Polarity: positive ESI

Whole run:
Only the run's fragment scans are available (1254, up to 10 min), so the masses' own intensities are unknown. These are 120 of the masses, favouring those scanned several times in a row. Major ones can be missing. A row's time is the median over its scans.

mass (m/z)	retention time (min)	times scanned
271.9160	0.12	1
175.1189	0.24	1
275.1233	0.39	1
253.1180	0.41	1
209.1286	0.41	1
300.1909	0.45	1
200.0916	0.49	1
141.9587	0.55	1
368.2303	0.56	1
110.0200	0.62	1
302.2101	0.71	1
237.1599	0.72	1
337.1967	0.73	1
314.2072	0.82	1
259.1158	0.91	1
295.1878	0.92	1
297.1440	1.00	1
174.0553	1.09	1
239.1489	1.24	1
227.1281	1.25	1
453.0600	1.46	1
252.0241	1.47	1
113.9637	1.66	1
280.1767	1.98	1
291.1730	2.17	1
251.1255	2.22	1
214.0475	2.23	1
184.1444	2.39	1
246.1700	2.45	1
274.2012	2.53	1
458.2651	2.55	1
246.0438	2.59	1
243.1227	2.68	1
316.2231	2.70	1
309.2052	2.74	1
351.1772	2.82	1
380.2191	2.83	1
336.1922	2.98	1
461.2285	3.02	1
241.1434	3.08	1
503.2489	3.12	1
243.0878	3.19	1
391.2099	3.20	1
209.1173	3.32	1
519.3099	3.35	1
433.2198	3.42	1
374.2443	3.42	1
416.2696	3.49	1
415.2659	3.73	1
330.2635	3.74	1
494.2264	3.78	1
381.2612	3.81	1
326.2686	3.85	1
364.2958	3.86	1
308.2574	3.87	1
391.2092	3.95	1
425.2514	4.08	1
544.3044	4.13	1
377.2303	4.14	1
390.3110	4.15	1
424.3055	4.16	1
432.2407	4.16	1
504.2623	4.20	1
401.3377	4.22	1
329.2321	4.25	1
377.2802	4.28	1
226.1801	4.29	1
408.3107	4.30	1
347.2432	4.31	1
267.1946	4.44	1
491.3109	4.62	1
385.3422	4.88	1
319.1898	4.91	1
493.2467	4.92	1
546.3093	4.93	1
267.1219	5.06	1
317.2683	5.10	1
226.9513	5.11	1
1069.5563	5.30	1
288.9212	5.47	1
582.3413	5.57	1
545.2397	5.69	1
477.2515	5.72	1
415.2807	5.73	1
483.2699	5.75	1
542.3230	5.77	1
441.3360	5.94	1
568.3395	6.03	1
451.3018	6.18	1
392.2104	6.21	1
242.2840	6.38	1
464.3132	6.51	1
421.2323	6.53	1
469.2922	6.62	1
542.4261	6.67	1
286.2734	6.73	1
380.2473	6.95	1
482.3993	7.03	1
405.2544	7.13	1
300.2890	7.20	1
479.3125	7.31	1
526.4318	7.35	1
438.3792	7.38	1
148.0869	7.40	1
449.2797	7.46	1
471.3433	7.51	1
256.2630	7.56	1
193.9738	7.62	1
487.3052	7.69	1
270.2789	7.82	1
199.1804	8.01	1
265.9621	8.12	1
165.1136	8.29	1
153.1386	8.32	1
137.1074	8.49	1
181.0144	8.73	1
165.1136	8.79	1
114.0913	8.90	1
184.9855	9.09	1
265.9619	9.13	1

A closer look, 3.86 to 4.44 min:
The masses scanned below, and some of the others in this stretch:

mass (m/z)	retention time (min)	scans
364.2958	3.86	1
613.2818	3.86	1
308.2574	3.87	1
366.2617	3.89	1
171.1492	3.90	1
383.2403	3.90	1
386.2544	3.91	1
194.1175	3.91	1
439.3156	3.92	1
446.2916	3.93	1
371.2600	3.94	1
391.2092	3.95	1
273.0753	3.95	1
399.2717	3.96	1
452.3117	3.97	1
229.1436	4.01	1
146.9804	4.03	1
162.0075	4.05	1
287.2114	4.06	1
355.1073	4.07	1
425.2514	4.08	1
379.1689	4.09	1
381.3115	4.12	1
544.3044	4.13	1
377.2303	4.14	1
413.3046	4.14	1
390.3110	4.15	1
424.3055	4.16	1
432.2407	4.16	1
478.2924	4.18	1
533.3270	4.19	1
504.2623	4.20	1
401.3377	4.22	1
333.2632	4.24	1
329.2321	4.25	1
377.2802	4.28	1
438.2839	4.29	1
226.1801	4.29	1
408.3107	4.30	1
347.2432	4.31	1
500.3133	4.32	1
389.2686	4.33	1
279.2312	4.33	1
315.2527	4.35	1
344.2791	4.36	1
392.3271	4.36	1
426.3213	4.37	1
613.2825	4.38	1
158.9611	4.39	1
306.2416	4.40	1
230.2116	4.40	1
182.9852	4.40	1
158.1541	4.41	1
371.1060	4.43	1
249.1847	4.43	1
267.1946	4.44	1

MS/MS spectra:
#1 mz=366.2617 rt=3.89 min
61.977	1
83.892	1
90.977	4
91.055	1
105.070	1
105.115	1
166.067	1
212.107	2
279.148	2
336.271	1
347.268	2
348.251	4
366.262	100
Ion formula probably C19H37NNaO4+. This scan alone may not settle the call.

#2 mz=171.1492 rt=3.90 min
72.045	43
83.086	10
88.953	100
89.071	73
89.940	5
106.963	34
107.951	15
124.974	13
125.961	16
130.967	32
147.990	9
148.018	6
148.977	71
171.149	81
Composition C9H19N2O+; not identified further. Much of the strong signal is not assigned to this ion.

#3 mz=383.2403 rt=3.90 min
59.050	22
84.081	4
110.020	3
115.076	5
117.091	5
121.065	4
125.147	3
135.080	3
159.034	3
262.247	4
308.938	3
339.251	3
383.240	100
Neutral losses: CO2 to 339.251. Low-mass fragments fit 121.065 C8H9O+, 117.091 C6H13O2+, 115.076 C6H11O2+, 84.081 C5H10N+, 59.050 C3H7O+. Commonly read as 84.081 (lysine or pipecolate immonium), though other structures fit.

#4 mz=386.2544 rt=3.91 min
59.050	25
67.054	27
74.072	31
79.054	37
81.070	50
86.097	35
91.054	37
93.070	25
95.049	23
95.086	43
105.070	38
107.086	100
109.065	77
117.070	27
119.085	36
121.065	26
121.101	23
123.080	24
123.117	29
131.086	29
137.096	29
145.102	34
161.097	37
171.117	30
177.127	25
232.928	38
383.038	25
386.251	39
Ion formula probably C20H36NO6+. Confidence 0.53.
Peak formulas, by exact mass:
59.050 C3H7O+
67.054 C5H7+
79.054 C6H7+
81.070 C6H9+
91.054 C7H7+
93.070 C7H9+
95.049 C6H7O+
95.086 C7H11+
105.070 C8H9+
107.086 C8H11+
109.065 C7H9O+
117.070 C9H9+
119.085 C9H11+
121.065 C8H9O+
121.101 C9H13+
123.080 C8H11O+
123.117 C9H15+
131.086 C10H11+
137.096 C9H13O+
145.102 C11H13+
161.097 C11H13O+
171.117 C13H15+
177.127 C12H17O+
386.251 precursor

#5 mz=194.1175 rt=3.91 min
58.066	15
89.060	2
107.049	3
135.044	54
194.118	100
[M]+ of C11H16NO2; best candidate, uncertain: (4-carboxyphenyl)methyl-trimethylazanium, C[N+](C)(C)Cc1ccc(C(=O)O)cc1. Confidence 0.58.
Peak formulas, by exact mass:
58.066 C3H8N+ loss of C8H8O2
107.049 C7H7O+ loss of C4H9NO
135.044 C8H7O2+ loss of C3H9N
194.118 precursor
Structure candidates for C11H16NO2 [M]+, most likely first:
(4-carboxyphenyl)methyl-trimethylazanium, C[N+](C)(C)Cc1ccc(C(=O)O)cc1, p=58%
(3-carboxyphenyl)methyl-trimethylazanium, C[N+](C)(C)Cc1cccc(C(=O)O)c1, p=6%
other, p=36%

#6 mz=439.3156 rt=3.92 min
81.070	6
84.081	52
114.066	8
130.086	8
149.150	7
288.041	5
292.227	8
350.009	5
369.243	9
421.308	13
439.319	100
Ion formula probably C24H43N2O5+. Confidence 0.74.
Peak formulas, by exact mass:
81.070 C6H9+
84.081 C5H10N+
130.086 C6H12NO2+
292.227 C18H30NO2+ loss of C6H13NO3
421.308 C24H41N2O4+ loss of H2O
439.319 precursor
Structure candidates for C24H42N2O5 [M+H]+, most likely first:
COCC(=O)NC1CCC2(C)CCC(C(C)C(=O)N3CCCC3COC)C(O)C2C1C, p=39%
other, p=61%

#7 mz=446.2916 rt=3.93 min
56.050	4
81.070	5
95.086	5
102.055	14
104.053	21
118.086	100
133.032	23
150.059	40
Ion C23H44NO5S+, likely [M+H]+ of C23H43NO5S; structure open. This scan alone may not settle the call. Confidence 0.85.
Peak formulas, by exact mass:
56.050 C3H6N+
81.070 C6H9+
95.086 C7H11+
102.055 C4H8NO2+
104.053 C4H10NS+
118.086 C5H12NO2+
133.032 C5H9O2S+
150.059 C5H12NO2S+

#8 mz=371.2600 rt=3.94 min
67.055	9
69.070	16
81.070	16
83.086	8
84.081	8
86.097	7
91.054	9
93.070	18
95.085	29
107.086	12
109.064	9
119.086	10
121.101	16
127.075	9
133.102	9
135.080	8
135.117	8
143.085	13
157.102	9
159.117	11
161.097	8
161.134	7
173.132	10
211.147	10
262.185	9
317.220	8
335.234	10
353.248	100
Ion formula probably C24H35O3+. Confidence 0.80.
Peak formulas, by exact mass:
67.055 C5H7+
69.070 C5H9+
81.070 C6H9+
83.086 C6H11+
91.054 C7H7+
93.070 C7H9+
95.085 C7H11+
107.086 C8H11+
109.064 C7H9O+
119.086 C9H11+
121.101 C9H13+
127.075 C7H11O2+
133.102 C10H13+
135.080 C9H11O+
135.117 C10H15+
143.085 C11H11+
157.102 C12H13+
159.117 C12H15+
161.097 C11H13O+
173.132 C13H17+ loss of C11H18O3
353.248 C24H33O2+ loss of H2O

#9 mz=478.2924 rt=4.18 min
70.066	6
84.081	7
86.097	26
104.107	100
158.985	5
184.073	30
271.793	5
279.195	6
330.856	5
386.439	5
Ion C23H45NO7P+, likely [M+H]+ of C23H44NO7P; structure open. Confidence 0.83.
Peak formulas, by exact mass:
70.066 C4H8N+
84.081 C5H10N+
86.097 C5H12N+
104.107 C5H14NO+
158.985 C5H4O4P+
184.073 C5H15NO4P+
279.195 C17H27O3+

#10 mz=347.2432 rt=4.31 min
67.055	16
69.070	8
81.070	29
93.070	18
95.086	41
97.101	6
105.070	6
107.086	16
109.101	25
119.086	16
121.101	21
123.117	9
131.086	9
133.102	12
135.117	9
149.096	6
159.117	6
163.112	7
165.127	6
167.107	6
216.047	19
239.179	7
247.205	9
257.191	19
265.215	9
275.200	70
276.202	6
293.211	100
Ion C18H35O6+, likely [M+H]+ of C18H34O6; structure open. Confidence 0.98.
Peak formulas, by exact mass:
67.055 C5H7+
69.070 C5H9+
81.070 C6H9+
93.070 C7H9+
95.086 C7H11+
97.101 C7H13+
105.070 C8H9+
107.086 C8H11+
109.101 C8H13+
119.086 C9H11+
121.101 C9H13+
123.117 C9H15+
131.086 C10H11+
133.102 C10H13+
135.117 C10H15+
149.096 C10H13O+
159.117 C12H15+
163.112 C11H15O+
165.127 C11H17O+
167.107 C10H15O2+
247.205 C17H27O+
257.191 C18H25O+
275.200 C18H27O2+
293.211 C18H29O3+ loss of 3 H2O

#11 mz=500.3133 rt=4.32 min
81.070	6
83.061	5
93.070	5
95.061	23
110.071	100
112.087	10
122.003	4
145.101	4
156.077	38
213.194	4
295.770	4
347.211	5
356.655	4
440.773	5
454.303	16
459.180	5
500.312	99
Low-mass fragments fit 110.071 C5H8N3+, 95.061 C5H7N2+, 81.070 C6H9+. Commonly read as 110.071 (histidine immonium), though other structures fit.

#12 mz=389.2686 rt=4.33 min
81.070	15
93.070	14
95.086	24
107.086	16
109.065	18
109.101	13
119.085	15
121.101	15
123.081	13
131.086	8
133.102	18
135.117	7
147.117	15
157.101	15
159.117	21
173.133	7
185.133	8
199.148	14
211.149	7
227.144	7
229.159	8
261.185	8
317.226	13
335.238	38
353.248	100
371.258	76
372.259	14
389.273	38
Ion C24H37O4+, likely [M+H-2H2O]+ of C24H40O6; structure open. Confidence 0.82.
Peak formulas, by exact mass:
81.070 C6H9+
93.070 C7H9+
95.086 C7H11+
107.086 C8H11+
109.065 C7H9O+
109.101 C8H13+
119.085 C9H11+
121.101 C9H13+
123.081 C8H11O+
131.086 C10H11+
133.102 C10H13+
135.117 C10H15+
147.117 C11H15+
157.101 C12H13+
159.117 C12H15+
173.133 C13H17+
185.133 C14H17+
199.148 C15H19+ loss of C9H18O4
211.149 C16H19+ loss of C8H18O4
229.159 C16H21O+ loss of C8H16O3
261.185 C17H25O2+ loss of C7H12O2
317.226 C24H29+
335.238 C24H31O+ loss of 3 H2O
353.248 C24H33O2+ loss of 2 H2O
371.258 C24H35O3+ loss of H2O
389.273 precursor
Structure candidates, most likely first:
3beta,7alpha,12alpha-Trihydroxychol-5-en-24-oic Acid, CC(CCC(=O)O)C1CCC2C3C(O)C=C4CC(O)CCC4(C)C3CC(O)C12C as [M+H-H2O]+, p=11%
CC(CCC(=O)O)C1CCC2C3C(O)C(O)C4CC(O)CCC4(C)C3CC(O)C12C as [M+H-2H2O]+, p=5%
CC(CCC(=O)O)C1CCC2C3C(=O)C(O)C4CC(O)CCC4(C)C3CCC12C as [M+H-H2O]+, p=4%
other, p=80%

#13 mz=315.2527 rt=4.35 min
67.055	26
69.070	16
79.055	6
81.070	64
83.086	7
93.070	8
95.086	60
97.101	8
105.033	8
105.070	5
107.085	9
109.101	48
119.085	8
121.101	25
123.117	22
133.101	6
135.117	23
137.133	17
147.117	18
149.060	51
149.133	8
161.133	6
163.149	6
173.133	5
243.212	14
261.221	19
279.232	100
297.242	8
Tentatively the lipid FA 18:1;O2 (C18H34O4, [M+H]+). Confidence 0.53.
Peak formulas, by exact mass:
67.055 C5H7+
69.070 C5H9+
79.055 C6H7+
81.070 C6H9+
83.086 C6H11+
93.070 C7H9+
95.086 C7H11+
97.101 C7H13+
105.033 C7H5O+
105.070 C8H9+
107.085 C8H11+
109.101 C8H13+
119.085 C9H11+
121.101 C9H13+
123.117 C9H15+ loss of C9H20O4
133.101 C10H13+
135.117 C10H15+
137.133 C10H17+ loss of C8H18O4
147.117 C11H15+
149.133 C11H17+
161.133 C12H17+
163.149 C12H19+
173.133 C13H17+
243.212 C18H27+
261.221 C18H29O+ loss of 3 H2O
279.232 C18H31O2+ loss of 2 H2O
297.242 C18H33O3+ loss of H2O

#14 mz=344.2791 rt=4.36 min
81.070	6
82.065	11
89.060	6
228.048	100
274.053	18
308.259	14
Composition C19H38NO4+; not identified further. Much of the strong signal is not assigned to this ion.

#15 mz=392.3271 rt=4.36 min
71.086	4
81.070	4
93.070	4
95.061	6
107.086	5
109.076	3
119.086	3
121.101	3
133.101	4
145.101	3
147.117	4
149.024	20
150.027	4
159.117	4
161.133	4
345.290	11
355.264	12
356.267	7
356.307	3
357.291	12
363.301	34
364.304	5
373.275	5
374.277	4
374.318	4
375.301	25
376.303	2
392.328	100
Ion formula probably C23H42N3O2+. Confidence 0.54.
Peak formulas, by exact mass:
71.086 C5H11+
81.070 C6H9+
93.070 C7H9+
95.061 C5H7N2+
107.086 C8H11+
109.076 C6H9N2+
119.086 C9H11+
121.101 C9H13+
133.101 C10H13+
145.101 C11H13+
147.117 C11H15+
159.117 C12H15+
161.133 C12H17+
345.290 C22H37N2O+ loss of CH5NO
356.307 C23H38N3+ loss of 2 H2O
357.291 C23H37N2O+ loss of H2O + NH3
363.301 C22H39N2O2+ loss of CH3N
374.318 C23H40N3O+ loss of H2O
375.301 C23H39N2O2+ loss of NH3
392.328 precursor

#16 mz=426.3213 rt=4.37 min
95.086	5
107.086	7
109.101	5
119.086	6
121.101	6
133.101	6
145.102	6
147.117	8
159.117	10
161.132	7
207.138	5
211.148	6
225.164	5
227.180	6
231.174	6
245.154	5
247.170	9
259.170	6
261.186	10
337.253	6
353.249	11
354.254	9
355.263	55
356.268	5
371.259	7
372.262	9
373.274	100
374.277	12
Level 3: C24H40O5 | [M+NH4]+ | cholic acid or isomer | CC(CCC(=O)O)C1CCC2C3C(O)CC4CC(O)CCC4(C)C3CC(O)C12C.
Peak formulas, by exact mass:
95.086 C7H11+
107.086 C8H11+
119.086 C9H11+
121.101 C9H13+
133.101 C10H13+
145.102 C11H13+
147.117 C11H15+
159.117 C12H15+
161.132 C12H17+
227.180 C17H23+
337.253 C24H33O+
355.263 C24H35O2+
373.274 C24H37O3+ loss of 2 H2O + NH3

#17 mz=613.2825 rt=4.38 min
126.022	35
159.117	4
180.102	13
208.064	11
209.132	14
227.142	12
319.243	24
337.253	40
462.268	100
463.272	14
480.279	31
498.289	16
Tentatively 3-Sulfocholyltaurine, CC(CCC(=O)NCCS(=O)(=O)O)C1CCC2C3C(O)CC4CC(OS(=O)(=O)O)CCC4(C)C3CC(O)C12C or a related isomer (C26H45NO10S2, [M+NH4]+). Confidence 0.52.
Peak formulas, by exact mass:
126.022 C2H8NO3S+
159.117 C12H15+
180.102 C10H14NO2+
208.064 C7H14NO4S+
227.142 C16H19O+
462.268 C22H40NO9+ loss of C4H9NOS2
480.279 C22H42NO10+ loss of C4H7NS2
Structure candidates for C26H45NO10S2 [M+NH4]+, most likely first:
3-Sulfocholyltaurine, CC(CCC(=O)NCCS(=O)(=O)O)C1CCC2C3C(O)CC4CC(OS(=O)(=O)O)CCC4(C)C3CC(O)C12C, p=28%
CC(CCC(=O)NCCS(=O)(=O)O)C1CCC2C3C(OS(=O)(=O)O)CC4CC(O)CCC4(C)C3CC(O)C12C, p=14%
CC(CCC(=O)NCCS(=O)(=O)O)C1CCC2C3C(O)CC4CC(O)CCC4(C)C3CC(OS(=O)(=O)O)C12C (in silico), p=3%
other, p=55%

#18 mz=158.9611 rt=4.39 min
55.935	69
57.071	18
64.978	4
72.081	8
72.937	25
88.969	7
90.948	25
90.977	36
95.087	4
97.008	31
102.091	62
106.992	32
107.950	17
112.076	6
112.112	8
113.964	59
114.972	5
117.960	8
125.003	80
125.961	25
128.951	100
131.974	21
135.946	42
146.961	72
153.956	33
Reads as inorganic or metal-containing ion. Confidence 0.80.

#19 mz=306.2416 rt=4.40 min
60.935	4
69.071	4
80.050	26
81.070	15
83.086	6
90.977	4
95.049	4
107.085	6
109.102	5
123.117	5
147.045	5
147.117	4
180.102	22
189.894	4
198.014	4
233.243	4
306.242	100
Composition C19H32NO2+; not identified further. This scan alone may not settle the call. Confidence 0.90.
Peak formulas, by exact mass:
69.071 C5H9+
80.050 C5H6N+
81.070 C6H9+
83.086 C6H11+
95.049 C6H7O+
107.085 C8H11+ loss of C11H21NO2
109.102 C8H13+ loss of C11H19NO2
123.117 C9H15+ loss of C10H17NO2
147.045 C9H7O2+
147.117 C11H15+ loss of C8H17NO2
180.102 C10H14NO2+ loss of C9H18
306.242 precursor
Structure candidates for C19H32NO2 [M]+, most likely first:
14-pyridin-1-ium-1-yltetradecanoic acid, O=C(O)CCCCCCCCCCCCC[n+]1ccccc1, p=22%
other, p=78%

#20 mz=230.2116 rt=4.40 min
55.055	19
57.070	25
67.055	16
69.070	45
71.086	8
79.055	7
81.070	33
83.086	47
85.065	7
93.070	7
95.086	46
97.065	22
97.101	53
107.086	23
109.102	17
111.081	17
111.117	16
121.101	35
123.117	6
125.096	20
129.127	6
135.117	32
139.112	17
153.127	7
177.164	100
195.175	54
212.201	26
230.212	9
Ion C13H28NO2+, likely [M+H]+ of C13H27NO2; structure open. Confidence 0.81.
Peak formulas, by exact mass:
55.055 C4H7+ loss of C9H21NO2
57.070 C4H9+ loss of C9H19NO2
67.055 C5H7+
69.070 C5H9+ loss of C8H19NO2
71.086 C5H11+ loss of C8H17NO2
79.055 C6H7+
81.070 C6H9+
83.086 C6H11+ loss of C7H17NO2
85.065 C5H9O+ loss of C8H19NO
93.070 C7H9+
95.086 C7H11+
97.065 C6H9O+
97.101 C7H13+ loss of C6H15NO2
107.086 C8H11+
109.102 C8H13+
111.081 C7H11O+
111.117 C8H15+ loss of C5H13NO2
121.101 C9H13+
123.117 C9H15+
125.096 C8H13O+
129.127 C8H17O+ loss of C5H11NO
135.117 C10H15+
153.127 C10H17O+
177.164 C13H21+ loss of 2 H2O + NH3
195.175 C13H23O+ loss of H2O + NH3
212.201 C13H26NO+ loss of H2O
230.212 precursor
Structure candidates for C13H27NO2 [M+H]+, most likely first:
NC(=O)CCCCCCCCCCCCO (in silico), p=7%
13-amino-tridecanoic acid, NCCCCCCCCCCCCC(=O)O, p=5%
12-aminotridecanoic acid, CC(N)CCCCCCCCCCC(=O)O, p=5%
other, p=83%

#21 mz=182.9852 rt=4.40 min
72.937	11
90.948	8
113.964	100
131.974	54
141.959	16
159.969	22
Reads as inorganic or metal-containing ion. Confidence 0.80.

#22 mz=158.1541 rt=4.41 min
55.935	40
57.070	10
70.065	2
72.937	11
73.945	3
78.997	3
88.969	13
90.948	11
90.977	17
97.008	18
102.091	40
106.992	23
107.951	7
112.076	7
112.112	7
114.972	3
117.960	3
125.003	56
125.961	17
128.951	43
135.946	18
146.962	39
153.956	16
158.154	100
Ion C9H20NO+, likely [M+H]+ of C9H19NO; structure open. Much of the strong signal is not assigned to this ion.

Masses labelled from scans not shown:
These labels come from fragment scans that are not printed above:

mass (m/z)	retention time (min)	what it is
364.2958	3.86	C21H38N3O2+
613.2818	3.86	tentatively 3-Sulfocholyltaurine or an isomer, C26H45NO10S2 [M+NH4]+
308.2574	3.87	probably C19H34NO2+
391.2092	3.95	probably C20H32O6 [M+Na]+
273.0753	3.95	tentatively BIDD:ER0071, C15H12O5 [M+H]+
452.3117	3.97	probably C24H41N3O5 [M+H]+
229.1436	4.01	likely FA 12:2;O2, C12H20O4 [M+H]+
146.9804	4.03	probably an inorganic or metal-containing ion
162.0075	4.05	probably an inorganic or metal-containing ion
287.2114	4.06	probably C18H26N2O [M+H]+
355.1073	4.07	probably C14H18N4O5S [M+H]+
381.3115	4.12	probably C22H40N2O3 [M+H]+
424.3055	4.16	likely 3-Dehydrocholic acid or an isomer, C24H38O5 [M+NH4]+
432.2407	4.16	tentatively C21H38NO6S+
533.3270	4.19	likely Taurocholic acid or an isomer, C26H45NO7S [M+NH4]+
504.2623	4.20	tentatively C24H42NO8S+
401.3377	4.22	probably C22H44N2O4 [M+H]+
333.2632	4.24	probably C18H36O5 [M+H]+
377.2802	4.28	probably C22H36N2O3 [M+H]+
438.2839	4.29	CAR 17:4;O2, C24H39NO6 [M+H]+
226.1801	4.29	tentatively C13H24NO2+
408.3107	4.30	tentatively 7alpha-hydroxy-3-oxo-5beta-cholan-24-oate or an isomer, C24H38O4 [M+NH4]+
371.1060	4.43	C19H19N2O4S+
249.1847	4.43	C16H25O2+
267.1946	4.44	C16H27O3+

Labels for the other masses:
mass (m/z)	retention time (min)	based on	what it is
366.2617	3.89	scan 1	tentatively C19H37NNaO4+
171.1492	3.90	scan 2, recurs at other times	probably C9H19N2O+ (the spectrum may be mixed) (perhaps background, or a peak's tail)
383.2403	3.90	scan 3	no label
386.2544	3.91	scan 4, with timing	probably [M+NH4]+ of the molecule that gives 391.2092 (C20H32O6)
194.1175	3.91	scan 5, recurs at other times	tentatively (4-carboxyphenyl)methyl-trimethylazanium, C11H16NO2 [M]+, usually a lab contaminant (perhaps background, or a peak's tail)
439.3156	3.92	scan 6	tentatively C24H43N2O5+
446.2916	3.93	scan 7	probably C23H43NO5S [M+H]+
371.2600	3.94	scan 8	tentatively C24H35O3+
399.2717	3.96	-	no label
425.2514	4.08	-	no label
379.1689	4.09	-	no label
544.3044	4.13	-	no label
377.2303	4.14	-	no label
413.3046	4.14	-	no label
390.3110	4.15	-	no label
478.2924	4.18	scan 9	probably C23H44NO7P [M+H]+
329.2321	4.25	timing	probably [M+H-H2O]+ of the molecule that gives 347.2432 (C18H34O6)
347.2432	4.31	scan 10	probably C18H34O6 [M+H]+
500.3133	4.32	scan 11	no label
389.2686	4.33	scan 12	probably C24H40O6 [M+H-2H2O]+
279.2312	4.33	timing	probably [M+H-2H2O]+ of the molecule that gives 315.2527 (tentatively FA 18:1;O2)
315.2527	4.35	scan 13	tentatively FA 18:1;O2, C18H34O4 [M+H]+
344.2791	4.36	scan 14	probably C19H38NO4+ (the spectrum may be mixed)
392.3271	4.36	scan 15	tentatively C23H42N3O2+
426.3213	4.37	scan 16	tentatively cholic acid or an isomer, C24H40O5 [M+NH4]+
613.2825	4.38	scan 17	tentatively 3-Sulfocholyltaurine or an isomer, C26H45NO10S2 [M+NH4]+
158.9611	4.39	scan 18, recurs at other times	probably an inorganic or metal-containing ion (perhaps background, or a peak's tail)
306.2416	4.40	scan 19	probably C19H32NO2+
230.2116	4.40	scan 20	probably C13H27NO2 [M+H]+
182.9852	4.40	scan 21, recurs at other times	probably an inorganic or metal-containing ion (perhaps background, or a peak's tail)
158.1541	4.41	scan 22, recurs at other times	probably C9H19NO [M+H]+ (the spectrum may be mixed) (perhaps background, or a peak's tail)

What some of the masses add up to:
- At 3.95 min, 2 masses probably come from one molecule, C20H32O6: 391.2092 [M+Na]+ and 386.2544 [M+NH4]+.
- At 4.31 min, 2 masses probably come from one molecule, C18H34O6: 347.2432 [M+H]+ and 329.2321 [M+H-H2O]+.
- At 4.35 min, 2 masses probably come from one molecule, tentatively FA 18:1;O2 (C18H34O4): 315.2527 [M+H]+ and 279.2312 [M+H-2H2O]+.